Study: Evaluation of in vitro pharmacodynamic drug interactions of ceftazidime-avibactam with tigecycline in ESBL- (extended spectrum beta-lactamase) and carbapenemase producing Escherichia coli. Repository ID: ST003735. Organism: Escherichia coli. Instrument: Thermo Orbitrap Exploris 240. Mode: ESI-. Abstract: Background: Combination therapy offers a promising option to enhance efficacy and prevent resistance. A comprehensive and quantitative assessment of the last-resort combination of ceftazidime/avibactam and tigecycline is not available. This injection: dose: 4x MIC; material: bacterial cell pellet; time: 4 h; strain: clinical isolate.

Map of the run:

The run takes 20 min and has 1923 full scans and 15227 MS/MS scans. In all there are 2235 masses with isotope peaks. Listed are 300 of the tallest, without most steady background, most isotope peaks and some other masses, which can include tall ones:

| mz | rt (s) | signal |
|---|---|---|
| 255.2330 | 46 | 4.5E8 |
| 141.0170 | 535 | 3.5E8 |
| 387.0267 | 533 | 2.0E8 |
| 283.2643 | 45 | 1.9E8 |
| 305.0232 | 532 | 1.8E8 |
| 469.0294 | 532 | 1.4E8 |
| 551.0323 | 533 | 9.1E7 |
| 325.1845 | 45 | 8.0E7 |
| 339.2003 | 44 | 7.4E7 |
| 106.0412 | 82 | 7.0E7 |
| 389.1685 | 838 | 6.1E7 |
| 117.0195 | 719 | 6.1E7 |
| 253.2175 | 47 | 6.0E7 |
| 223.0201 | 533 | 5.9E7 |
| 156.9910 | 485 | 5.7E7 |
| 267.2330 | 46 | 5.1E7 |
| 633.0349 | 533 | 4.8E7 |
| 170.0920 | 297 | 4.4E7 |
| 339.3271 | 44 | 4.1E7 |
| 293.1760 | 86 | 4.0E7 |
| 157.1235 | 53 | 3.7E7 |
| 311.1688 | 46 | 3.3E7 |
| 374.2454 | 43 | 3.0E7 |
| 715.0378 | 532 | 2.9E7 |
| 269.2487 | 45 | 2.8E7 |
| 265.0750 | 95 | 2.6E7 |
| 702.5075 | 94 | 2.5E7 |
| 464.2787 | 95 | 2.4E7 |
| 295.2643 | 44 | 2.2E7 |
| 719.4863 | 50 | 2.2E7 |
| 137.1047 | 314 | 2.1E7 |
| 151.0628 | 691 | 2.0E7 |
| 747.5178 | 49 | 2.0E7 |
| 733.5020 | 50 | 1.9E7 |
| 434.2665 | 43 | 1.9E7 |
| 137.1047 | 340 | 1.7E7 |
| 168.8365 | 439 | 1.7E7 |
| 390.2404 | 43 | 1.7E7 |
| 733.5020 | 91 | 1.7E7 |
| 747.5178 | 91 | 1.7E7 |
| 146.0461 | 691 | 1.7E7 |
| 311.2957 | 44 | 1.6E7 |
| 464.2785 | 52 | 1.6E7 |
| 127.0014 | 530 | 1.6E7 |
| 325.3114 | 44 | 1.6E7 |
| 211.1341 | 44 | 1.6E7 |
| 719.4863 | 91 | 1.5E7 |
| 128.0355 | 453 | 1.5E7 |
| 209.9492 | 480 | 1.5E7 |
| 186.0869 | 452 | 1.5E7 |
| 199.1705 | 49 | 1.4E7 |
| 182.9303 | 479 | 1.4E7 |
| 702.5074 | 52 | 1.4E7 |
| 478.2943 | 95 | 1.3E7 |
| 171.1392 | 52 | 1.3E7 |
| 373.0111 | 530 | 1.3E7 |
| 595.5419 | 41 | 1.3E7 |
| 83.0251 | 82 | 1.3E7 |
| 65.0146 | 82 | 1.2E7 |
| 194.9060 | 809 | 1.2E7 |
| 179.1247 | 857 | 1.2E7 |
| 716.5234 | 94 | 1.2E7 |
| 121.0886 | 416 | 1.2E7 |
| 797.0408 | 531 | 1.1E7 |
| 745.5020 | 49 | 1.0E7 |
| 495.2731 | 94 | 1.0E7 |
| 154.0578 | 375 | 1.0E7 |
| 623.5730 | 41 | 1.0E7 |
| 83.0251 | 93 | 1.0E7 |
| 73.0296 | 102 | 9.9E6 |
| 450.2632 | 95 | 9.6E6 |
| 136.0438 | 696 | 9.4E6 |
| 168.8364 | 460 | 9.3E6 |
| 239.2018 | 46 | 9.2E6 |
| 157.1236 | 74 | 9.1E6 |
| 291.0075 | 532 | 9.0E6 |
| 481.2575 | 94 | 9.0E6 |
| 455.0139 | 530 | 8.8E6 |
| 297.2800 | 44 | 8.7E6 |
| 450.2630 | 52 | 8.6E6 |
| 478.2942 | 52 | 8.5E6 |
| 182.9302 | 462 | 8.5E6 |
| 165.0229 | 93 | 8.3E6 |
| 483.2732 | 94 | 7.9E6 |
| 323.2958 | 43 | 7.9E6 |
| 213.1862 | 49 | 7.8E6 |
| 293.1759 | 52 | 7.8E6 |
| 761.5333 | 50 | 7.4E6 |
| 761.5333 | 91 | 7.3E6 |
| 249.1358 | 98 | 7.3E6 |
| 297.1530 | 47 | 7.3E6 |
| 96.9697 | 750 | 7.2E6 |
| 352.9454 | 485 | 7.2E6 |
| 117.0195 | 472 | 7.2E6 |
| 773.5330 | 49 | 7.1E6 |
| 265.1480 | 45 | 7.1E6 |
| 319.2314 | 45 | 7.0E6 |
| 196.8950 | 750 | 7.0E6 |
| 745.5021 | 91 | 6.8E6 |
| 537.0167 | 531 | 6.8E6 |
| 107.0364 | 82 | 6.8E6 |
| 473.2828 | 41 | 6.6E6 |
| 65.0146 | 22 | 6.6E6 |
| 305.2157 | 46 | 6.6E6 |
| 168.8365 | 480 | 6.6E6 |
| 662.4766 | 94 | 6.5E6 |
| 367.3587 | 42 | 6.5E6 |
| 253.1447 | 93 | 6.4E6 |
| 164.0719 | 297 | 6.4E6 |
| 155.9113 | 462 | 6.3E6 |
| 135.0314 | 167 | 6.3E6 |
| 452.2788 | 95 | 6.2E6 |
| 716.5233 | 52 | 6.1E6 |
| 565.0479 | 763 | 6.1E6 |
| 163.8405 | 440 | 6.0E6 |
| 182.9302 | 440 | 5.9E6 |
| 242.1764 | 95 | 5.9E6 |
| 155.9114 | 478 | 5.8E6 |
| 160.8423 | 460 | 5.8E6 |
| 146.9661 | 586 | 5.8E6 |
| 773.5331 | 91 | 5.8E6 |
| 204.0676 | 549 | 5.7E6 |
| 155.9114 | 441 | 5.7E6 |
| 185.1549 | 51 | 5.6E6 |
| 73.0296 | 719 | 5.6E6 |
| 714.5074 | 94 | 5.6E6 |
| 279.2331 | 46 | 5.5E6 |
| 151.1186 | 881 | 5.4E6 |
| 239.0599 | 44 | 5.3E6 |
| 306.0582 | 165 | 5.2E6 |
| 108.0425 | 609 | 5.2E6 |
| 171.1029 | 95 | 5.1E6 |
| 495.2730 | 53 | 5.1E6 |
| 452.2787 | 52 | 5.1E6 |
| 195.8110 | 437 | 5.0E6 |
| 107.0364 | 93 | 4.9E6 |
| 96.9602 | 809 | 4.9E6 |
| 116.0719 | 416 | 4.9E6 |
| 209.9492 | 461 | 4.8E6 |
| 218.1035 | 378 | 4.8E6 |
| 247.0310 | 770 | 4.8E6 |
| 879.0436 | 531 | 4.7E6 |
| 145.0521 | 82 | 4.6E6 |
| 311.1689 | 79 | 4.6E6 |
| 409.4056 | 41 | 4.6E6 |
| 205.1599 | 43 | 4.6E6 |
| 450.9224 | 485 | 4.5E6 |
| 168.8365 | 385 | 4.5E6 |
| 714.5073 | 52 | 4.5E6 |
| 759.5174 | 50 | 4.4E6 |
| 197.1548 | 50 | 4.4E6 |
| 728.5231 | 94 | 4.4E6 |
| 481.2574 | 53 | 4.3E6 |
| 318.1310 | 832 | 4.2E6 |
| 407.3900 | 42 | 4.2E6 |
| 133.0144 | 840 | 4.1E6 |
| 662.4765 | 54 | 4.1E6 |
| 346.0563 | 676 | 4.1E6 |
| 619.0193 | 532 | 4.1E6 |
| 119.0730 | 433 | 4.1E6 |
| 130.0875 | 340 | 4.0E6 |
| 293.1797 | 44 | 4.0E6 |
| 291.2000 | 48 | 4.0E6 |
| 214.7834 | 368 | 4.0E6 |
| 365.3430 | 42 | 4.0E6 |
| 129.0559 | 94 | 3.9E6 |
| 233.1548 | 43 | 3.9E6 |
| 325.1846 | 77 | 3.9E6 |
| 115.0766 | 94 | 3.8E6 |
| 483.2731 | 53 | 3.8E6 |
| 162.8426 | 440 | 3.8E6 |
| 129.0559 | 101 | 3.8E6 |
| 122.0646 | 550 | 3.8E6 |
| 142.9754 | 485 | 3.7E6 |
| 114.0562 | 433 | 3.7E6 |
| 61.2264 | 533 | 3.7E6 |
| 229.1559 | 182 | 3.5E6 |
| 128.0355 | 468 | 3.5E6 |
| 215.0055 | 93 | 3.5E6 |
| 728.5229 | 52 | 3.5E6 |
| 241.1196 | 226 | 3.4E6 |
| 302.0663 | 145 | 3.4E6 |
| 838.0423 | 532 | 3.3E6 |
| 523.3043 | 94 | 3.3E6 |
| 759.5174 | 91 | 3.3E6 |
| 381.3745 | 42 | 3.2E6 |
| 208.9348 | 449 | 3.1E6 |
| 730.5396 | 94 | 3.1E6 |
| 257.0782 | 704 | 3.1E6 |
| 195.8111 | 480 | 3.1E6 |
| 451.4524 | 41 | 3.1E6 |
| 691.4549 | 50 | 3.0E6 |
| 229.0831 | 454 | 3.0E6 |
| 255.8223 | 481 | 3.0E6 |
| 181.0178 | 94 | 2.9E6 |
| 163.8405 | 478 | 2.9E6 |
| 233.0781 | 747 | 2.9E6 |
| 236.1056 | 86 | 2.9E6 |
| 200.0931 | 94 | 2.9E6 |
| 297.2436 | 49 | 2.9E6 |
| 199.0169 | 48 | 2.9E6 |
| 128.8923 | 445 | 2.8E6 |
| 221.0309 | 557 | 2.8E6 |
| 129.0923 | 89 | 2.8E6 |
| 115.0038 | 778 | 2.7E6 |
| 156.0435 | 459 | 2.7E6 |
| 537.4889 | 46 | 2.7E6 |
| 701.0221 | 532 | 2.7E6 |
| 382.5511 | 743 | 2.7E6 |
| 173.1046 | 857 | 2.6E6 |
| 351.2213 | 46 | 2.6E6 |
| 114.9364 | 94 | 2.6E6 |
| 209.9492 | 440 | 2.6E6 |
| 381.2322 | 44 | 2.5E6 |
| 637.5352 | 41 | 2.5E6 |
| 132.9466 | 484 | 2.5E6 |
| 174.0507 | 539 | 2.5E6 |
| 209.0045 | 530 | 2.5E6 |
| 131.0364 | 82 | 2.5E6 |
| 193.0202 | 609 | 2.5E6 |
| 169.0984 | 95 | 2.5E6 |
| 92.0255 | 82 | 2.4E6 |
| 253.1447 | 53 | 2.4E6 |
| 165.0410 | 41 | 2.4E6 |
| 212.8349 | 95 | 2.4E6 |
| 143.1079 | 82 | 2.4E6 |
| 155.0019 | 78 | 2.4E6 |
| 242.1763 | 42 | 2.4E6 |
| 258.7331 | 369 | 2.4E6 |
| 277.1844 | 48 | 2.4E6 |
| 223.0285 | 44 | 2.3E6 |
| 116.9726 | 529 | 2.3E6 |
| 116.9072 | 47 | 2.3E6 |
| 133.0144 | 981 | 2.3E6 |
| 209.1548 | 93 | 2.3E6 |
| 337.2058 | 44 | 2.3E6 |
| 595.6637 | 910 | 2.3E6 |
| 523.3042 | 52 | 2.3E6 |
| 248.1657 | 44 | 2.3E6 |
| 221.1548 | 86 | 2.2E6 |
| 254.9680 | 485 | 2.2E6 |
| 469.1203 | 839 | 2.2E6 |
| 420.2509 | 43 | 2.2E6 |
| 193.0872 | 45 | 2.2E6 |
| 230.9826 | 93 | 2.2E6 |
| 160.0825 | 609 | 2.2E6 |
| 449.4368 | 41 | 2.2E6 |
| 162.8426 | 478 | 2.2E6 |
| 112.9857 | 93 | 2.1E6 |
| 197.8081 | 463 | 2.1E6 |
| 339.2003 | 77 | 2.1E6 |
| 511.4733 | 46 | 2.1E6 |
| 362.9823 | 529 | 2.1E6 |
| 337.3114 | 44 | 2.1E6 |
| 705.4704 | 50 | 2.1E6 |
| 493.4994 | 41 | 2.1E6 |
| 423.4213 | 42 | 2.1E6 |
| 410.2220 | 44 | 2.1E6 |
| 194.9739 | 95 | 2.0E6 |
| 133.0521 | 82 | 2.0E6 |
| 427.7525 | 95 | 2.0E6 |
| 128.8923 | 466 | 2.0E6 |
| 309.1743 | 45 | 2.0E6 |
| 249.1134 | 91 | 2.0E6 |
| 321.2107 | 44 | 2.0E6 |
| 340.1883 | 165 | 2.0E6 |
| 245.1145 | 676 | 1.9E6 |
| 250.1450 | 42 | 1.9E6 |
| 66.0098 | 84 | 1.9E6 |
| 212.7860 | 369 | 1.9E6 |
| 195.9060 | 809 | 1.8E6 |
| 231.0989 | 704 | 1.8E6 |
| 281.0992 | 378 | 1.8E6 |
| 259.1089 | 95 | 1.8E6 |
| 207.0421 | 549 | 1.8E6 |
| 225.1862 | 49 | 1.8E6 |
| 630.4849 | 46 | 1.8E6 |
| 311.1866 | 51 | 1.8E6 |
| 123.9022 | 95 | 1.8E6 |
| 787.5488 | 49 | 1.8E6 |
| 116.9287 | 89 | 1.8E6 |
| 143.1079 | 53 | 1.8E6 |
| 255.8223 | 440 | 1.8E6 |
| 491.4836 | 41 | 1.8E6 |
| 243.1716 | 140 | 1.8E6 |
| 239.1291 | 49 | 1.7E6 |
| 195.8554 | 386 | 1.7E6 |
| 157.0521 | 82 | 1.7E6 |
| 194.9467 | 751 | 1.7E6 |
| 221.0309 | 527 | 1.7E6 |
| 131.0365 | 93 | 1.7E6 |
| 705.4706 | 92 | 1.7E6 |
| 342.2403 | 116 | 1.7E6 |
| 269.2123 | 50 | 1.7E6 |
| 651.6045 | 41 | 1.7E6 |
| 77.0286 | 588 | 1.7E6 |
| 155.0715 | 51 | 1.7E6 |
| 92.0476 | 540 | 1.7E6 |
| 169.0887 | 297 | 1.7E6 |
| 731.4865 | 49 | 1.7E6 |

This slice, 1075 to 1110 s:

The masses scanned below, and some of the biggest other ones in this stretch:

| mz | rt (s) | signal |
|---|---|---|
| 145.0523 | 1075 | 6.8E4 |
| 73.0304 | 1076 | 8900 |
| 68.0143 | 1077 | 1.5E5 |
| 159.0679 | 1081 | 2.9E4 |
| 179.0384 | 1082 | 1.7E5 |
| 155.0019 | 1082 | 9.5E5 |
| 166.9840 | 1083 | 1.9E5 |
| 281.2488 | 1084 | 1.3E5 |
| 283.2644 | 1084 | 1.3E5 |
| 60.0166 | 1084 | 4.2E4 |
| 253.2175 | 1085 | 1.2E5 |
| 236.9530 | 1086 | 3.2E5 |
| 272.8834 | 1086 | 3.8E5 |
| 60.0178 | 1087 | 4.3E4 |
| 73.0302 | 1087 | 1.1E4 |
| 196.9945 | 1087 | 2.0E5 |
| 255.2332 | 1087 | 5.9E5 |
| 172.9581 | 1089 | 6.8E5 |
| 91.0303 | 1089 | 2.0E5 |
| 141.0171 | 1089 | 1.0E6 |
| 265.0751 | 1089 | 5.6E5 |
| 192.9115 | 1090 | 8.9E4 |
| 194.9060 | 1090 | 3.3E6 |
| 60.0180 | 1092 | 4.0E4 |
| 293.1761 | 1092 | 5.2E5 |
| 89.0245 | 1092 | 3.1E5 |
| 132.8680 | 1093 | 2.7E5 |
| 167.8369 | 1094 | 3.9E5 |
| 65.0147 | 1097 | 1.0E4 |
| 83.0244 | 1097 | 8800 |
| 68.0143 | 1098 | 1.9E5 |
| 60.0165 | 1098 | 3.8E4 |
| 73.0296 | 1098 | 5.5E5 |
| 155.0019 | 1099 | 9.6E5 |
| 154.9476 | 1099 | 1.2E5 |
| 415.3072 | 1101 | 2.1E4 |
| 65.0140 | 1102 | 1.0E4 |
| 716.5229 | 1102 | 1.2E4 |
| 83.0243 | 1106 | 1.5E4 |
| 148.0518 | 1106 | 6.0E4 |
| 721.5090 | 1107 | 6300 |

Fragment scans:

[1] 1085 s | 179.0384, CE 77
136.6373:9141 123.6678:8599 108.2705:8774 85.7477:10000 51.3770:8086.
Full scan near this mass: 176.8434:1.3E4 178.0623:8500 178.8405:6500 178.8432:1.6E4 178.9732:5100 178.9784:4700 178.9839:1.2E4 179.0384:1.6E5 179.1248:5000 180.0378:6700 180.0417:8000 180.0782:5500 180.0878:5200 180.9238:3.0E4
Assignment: Tentative composition C6H11O4S-. A better scan would help confirm this. Much of the strong signal is not assigned to this ion.

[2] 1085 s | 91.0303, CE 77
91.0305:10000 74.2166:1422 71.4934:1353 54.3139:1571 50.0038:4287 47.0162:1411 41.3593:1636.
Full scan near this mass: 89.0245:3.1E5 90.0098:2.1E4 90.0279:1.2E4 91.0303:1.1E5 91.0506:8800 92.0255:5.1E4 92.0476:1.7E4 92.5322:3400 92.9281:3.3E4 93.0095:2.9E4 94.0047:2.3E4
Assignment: Ion formula C5H3N2-; adduct and structure open. A better scan would help confirm this.

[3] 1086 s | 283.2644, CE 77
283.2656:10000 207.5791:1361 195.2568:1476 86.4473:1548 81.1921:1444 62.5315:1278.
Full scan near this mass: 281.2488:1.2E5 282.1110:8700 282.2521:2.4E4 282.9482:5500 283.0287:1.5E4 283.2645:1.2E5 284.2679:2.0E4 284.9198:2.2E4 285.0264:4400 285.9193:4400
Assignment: Ion formula C18H35O2-; adduct and structure open. A better scan would help confirm this.

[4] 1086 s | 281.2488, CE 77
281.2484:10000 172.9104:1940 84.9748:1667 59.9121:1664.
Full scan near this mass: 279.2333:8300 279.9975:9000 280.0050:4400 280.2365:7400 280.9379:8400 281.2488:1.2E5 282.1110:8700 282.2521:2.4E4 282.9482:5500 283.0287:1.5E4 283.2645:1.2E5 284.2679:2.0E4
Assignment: Ion formula C18H33O2-; adduct and structure open.

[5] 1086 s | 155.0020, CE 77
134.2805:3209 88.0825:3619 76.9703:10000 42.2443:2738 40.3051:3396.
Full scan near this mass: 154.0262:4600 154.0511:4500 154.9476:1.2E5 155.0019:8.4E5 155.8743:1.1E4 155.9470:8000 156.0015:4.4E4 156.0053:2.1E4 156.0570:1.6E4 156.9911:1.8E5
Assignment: Tentative composition C3H7O5S-.

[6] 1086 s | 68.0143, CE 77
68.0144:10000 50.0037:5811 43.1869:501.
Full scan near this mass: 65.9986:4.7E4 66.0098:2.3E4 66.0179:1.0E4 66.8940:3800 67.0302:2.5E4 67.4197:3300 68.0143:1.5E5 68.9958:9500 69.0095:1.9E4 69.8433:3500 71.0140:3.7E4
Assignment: Likely formula C3H3NO ([M-H]-, ion C3H2NO-). A better scan would help confirm this.

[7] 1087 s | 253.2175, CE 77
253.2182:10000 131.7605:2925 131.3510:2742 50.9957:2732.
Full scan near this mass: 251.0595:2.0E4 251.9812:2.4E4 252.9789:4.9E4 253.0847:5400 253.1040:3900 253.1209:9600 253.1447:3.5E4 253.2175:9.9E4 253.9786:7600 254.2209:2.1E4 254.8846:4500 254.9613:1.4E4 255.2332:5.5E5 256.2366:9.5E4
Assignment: Ion formula C16H29O2-; adduct and structure open. A better scan would help confirm this. The spectrum may be mixed.

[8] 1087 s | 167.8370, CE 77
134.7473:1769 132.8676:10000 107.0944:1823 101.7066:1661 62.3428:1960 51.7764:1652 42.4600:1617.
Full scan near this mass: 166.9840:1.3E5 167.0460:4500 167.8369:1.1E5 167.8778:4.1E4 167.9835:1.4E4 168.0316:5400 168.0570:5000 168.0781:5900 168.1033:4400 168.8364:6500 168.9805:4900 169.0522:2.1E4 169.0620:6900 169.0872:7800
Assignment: Likely inorganic or metal-containing ion. A better scan would help confirm this.

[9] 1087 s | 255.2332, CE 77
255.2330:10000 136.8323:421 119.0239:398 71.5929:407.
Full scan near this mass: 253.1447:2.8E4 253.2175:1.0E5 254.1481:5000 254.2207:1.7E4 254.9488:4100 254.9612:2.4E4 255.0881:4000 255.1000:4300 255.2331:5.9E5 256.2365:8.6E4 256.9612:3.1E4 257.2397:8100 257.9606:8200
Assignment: Tentative composition C16H31O2-. A better scan would help confirm this.

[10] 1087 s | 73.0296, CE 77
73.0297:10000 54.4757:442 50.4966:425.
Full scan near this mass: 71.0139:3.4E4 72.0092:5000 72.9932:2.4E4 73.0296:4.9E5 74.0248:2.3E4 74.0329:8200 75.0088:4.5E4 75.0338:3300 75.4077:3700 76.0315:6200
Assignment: Ion formula C3H5O2-; adduct and structure open. A better scan would help confirm this.

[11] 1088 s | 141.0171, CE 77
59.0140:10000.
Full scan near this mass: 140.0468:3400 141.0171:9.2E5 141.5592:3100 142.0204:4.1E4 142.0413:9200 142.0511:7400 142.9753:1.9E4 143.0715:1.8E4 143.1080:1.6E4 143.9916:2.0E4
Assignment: Tentative composition C4H6NaO4-. This ion alone may not settle the call.

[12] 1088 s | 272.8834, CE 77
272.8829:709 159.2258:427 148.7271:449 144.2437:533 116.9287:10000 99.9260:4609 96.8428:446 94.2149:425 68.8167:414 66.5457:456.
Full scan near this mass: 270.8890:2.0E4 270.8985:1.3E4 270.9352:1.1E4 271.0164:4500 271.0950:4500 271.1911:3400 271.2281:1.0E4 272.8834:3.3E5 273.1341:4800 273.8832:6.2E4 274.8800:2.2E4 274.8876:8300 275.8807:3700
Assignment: Likely inorganic or metal-containing ion. A better scan would help confirm this.

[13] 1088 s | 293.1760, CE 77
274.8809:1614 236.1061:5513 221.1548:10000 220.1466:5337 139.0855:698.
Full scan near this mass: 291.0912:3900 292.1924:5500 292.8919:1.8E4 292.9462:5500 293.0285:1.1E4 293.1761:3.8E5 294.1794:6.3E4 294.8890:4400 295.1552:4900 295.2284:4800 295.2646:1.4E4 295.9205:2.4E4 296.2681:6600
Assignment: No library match. Tentative formulas, best first: C17H25O4- 0.90.

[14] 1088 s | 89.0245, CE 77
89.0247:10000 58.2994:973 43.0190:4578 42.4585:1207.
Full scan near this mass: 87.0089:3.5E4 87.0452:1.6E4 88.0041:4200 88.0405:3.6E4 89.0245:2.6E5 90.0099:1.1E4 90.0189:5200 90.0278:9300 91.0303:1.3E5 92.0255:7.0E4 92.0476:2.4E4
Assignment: Ion formula C3H5O3-; adduct and structure open. A better scan would help confirm this.

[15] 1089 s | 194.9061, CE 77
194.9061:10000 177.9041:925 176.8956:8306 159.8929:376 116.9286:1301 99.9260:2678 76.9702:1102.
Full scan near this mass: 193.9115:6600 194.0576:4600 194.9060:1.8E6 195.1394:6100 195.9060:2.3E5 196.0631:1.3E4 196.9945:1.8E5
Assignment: Likely inorganic or metal-containing ion.

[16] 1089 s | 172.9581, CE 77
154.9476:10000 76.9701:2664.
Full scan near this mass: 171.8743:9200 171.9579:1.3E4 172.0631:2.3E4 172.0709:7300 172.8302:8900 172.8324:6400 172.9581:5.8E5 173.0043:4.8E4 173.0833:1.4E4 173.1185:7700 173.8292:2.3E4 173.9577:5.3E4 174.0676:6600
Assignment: Tentative composition C2H5O5S2-. A better scan would help confirm this.

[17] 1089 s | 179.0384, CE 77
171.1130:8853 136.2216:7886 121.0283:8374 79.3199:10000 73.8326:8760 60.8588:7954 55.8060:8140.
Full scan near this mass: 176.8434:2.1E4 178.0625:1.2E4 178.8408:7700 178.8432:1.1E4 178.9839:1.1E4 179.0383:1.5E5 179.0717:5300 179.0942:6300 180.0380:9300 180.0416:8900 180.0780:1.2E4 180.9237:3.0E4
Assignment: Tentative composition C6H11O4S-. A better scan would help confirm this. Much of the strong signal is not assigned to this ion.

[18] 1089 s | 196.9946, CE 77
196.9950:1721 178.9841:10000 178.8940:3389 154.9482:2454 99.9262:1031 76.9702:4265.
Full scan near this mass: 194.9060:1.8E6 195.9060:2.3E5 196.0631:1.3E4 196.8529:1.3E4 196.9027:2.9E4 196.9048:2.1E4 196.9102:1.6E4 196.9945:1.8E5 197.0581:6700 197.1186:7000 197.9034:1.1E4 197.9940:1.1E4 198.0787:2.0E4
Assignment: Likely inorganic or metal-containing ion.

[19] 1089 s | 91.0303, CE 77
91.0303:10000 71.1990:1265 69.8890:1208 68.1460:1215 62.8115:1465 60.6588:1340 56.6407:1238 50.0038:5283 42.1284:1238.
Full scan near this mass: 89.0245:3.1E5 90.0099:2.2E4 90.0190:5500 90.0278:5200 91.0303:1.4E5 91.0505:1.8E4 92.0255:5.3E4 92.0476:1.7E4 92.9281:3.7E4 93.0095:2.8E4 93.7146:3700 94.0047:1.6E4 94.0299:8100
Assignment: Ion formula C5H3N2-; adduct and structure open. A better scan would help confirm this.

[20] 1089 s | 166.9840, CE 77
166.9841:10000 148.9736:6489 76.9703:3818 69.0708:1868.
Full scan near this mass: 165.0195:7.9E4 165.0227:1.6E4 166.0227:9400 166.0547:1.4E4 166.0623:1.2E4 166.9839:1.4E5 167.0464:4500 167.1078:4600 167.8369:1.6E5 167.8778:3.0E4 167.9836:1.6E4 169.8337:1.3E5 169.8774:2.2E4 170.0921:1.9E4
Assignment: Tentative composition C4H7O3S2-. A better scan would help confirm this.
Ranked candidates for C4H8O3S2 [M-H]-: 2,3-bis(sulfanyl)oxolane-2,4-diol, OC1COC(O)(S)C1S (5%); CSS(=O)(=O)C=CCO (in silico) (4%); 2-hydroxy-2-(2-sulfanylethylsulfanyl)acetic acid, O=C(O)C(O)SCCS (3%); other (88%)

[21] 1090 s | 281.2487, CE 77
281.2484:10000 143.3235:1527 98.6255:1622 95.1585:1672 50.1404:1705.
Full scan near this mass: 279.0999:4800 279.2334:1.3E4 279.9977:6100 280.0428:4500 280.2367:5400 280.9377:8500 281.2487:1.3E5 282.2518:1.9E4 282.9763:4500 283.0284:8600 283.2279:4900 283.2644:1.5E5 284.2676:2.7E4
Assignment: Ion formula C18H33O2-; adduct and structure open. A better scan would help confirm this.

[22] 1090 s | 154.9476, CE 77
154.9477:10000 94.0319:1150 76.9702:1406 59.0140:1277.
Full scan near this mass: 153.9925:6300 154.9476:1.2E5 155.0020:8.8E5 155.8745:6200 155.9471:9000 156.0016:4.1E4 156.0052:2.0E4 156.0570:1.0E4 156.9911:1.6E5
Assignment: Tentative composition C2H3O4S2-. A better scan would help confirm this. The spectrum may be mixed.

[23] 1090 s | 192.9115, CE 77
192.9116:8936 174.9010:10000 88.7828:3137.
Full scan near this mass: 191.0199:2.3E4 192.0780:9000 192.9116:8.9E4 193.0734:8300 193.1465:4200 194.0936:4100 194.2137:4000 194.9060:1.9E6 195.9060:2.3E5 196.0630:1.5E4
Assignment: Likely inorganic or metal-containing ion. A better scan would help confirm this.

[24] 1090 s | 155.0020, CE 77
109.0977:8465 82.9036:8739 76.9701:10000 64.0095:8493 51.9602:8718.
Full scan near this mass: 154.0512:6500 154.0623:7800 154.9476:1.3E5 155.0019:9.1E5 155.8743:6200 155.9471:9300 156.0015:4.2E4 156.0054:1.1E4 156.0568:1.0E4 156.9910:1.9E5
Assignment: Tentative composition C3H7O5S-.

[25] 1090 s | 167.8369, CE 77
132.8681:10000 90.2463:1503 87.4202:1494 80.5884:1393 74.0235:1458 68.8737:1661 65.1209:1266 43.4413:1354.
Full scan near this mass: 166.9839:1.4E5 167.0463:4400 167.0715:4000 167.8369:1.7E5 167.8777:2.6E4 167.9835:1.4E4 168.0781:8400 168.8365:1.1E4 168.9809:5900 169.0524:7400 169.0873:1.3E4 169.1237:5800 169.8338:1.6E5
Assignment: Likely inorganic or metal-containing ion. A better scan would help confirm this.

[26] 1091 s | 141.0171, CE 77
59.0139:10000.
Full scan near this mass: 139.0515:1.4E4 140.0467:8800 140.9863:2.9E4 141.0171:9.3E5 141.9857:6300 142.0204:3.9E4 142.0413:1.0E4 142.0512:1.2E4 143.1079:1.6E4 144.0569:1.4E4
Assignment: Tentative composition C4H6NaO4-. This ion alone may not settle the call.

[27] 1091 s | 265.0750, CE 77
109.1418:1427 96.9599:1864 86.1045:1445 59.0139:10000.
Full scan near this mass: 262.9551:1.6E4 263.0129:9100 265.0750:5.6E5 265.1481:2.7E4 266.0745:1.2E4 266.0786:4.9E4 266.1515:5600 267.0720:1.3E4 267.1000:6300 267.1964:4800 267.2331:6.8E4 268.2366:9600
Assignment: Fragment formulas: 96.9599 HO4S-, 59.0139 C2H3O2-. Tentative composition C10H17O6S-.

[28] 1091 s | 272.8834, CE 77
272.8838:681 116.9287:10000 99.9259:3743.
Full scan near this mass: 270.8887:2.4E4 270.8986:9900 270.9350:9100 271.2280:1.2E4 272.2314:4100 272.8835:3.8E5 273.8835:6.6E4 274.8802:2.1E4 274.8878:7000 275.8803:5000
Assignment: Likely inorganic or metal-containing ion.

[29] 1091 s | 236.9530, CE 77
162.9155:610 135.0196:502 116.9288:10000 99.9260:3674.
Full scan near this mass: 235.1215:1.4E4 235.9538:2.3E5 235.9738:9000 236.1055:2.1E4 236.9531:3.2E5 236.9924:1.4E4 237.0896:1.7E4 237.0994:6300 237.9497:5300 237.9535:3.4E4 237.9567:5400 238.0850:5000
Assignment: Likely metal adduct ion.

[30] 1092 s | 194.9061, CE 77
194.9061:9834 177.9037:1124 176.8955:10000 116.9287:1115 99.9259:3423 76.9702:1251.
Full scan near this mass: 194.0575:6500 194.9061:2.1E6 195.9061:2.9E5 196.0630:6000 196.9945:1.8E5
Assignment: Likely inorganic or metal-containing ion.

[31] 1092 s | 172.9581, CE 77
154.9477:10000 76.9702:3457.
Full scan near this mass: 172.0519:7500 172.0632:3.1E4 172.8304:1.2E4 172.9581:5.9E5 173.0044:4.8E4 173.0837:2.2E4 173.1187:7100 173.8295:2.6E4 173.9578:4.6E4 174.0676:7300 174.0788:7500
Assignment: Tentative composition C2H5O5S2-. A better scan would help confirm this.

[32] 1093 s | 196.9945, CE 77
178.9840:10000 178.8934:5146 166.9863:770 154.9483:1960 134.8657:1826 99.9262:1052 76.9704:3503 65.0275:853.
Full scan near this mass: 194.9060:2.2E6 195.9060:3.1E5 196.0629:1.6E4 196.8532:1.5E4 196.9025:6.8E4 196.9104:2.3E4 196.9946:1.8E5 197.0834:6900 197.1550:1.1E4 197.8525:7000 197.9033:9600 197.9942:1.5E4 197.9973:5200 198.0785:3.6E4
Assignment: Likely inorganic or metal-containing ion.

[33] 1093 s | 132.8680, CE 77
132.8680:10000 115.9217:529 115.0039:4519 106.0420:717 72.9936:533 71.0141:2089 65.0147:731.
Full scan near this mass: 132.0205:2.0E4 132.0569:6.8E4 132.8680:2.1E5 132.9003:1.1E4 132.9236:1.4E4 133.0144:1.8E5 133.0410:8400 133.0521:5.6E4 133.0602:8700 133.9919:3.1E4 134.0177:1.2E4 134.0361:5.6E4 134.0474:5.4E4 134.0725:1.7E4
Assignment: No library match. No confident formula. The spectrum may be mixed.

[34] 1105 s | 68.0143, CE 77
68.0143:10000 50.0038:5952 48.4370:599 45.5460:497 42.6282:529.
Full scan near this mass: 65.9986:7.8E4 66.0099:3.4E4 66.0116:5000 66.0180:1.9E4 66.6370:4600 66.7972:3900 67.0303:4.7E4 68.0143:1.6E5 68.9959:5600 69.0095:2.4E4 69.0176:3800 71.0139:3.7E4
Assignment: Likely formula C3H3NO ([M-H]-, ion C3H2NO-). A better scan would help confirm this.

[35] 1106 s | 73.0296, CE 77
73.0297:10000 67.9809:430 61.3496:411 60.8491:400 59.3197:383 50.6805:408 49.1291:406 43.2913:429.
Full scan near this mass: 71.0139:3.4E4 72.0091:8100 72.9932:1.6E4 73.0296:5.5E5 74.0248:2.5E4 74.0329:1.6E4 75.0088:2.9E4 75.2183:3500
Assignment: Ion formula C3H5O2-; adduct and structure open. A better scan would help confirm this.

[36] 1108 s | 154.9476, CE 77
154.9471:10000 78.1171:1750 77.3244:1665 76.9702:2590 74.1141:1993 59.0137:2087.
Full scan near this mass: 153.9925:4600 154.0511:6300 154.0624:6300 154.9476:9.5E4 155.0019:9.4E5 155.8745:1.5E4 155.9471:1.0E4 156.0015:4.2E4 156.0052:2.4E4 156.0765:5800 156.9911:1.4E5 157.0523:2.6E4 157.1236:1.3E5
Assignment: Tentative composition C2H3O4S2-. A better scan would help confirm this. The spectrum may be mixed.

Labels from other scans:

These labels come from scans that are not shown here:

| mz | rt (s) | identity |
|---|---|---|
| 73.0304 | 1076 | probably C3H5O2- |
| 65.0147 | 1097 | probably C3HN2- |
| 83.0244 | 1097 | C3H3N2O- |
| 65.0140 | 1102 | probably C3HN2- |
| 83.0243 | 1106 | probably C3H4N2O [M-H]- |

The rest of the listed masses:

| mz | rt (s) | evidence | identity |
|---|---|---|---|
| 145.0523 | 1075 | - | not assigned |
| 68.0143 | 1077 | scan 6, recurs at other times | probably C3H3NO [M-H]- (perhaps background, or a peak's tail) |
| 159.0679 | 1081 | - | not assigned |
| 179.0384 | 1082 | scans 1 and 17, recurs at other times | tentatively C6H11O4S- (the spectrum may be mixed) (perhaps background, or a peak's tail) |
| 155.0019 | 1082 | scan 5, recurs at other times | tentatively C3H7O5S- (perhaps background, or a peak's tail) |
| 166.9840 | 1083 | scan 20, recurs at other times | tentatively C4H7O3S2- (perhaps background, or a peak's tail) |
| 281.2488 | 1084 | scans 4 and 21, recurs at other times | probably C18H33O2- (perhaps background, or a peak's tail) |
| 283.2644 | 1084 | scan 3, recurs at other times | probably C18H35O2- (perhaps background, or a peak's tail) |
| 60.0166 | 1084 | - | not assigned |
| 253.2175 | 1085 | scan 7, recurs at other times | probably C16H29O2- (the spectrum may be mixed) (perhaps background, or a peak's tail) |
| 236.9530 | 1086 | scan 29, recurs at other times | probably a metal adduct ion (perhaps background, or a peak's tail) |
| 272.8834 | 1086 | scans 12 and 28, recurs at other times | probably an inorganic or metal-containing ion (perhaps background, or a peak's tail) |
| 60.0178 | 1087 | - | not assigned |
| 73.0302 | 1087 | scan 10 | probably C3H5O2- |
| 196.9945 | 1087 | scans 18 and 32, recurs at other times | probably an inorganic or metal-containing ion (perhaps background, or a peak's tail) |
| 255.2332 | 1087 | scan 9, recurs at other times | tentatively C16H31O2- (perhaps background, or a peak's tail) |
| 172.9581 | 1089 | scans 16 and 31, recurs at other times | tentatively C2H5O5S2- (perhaps background, or a peak's tail) |
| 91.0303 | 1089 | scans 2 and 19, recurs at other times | probably C5H3N2- (perhaps background, or a peak's tail) |
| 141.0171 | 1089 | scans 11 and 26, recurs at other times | tentatively C4H6NaO4- (perhaps background, or a peak's tail) |
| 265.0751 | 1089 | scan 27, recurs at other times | tentatively C10H17O6S- (perhaps background, or a peak's tail) |
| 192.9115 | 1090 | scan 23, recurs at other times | probably an inorganic or metal-containing ion (perhaps background, or a peak's tail) |
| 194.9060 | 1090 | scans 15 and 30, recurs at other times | probably an inorganic or metal-containing ion (perhaps background, or a peak's tail) |
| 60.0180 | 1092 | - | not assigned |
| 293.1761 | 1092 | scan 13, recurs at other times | not assigned (perhaps background, or a peak's tail) |
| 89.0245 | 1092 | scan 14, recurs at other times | probably C3H5O3- (perhaps background, or a peak's tail) |
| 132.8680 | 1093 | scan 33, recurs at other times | not assigned (perhaps background, or a peak's tail) |
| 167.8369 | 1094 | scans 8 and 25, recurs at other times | probably an inorganic or metal-containing ion (perhaps background, or a peak's tail) |
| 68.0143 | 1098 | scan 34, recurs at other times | probably C3H3NO [M-H]- (perhaps background, or a peak's tail) |
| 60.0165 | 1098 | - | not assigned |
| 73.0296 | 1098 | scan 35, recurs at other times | probably C3H5O2- (perhaps background, or a peak's tail) |
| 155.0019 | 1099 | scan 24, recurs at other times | tentatively C3H7O5S- (perhaps background, or a peak's tail) |
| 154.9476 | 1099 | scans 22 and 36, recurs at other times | tentatively C2H3O4S2- (the spectrum may be mixed) (perhaps background, or a peak's tail) |
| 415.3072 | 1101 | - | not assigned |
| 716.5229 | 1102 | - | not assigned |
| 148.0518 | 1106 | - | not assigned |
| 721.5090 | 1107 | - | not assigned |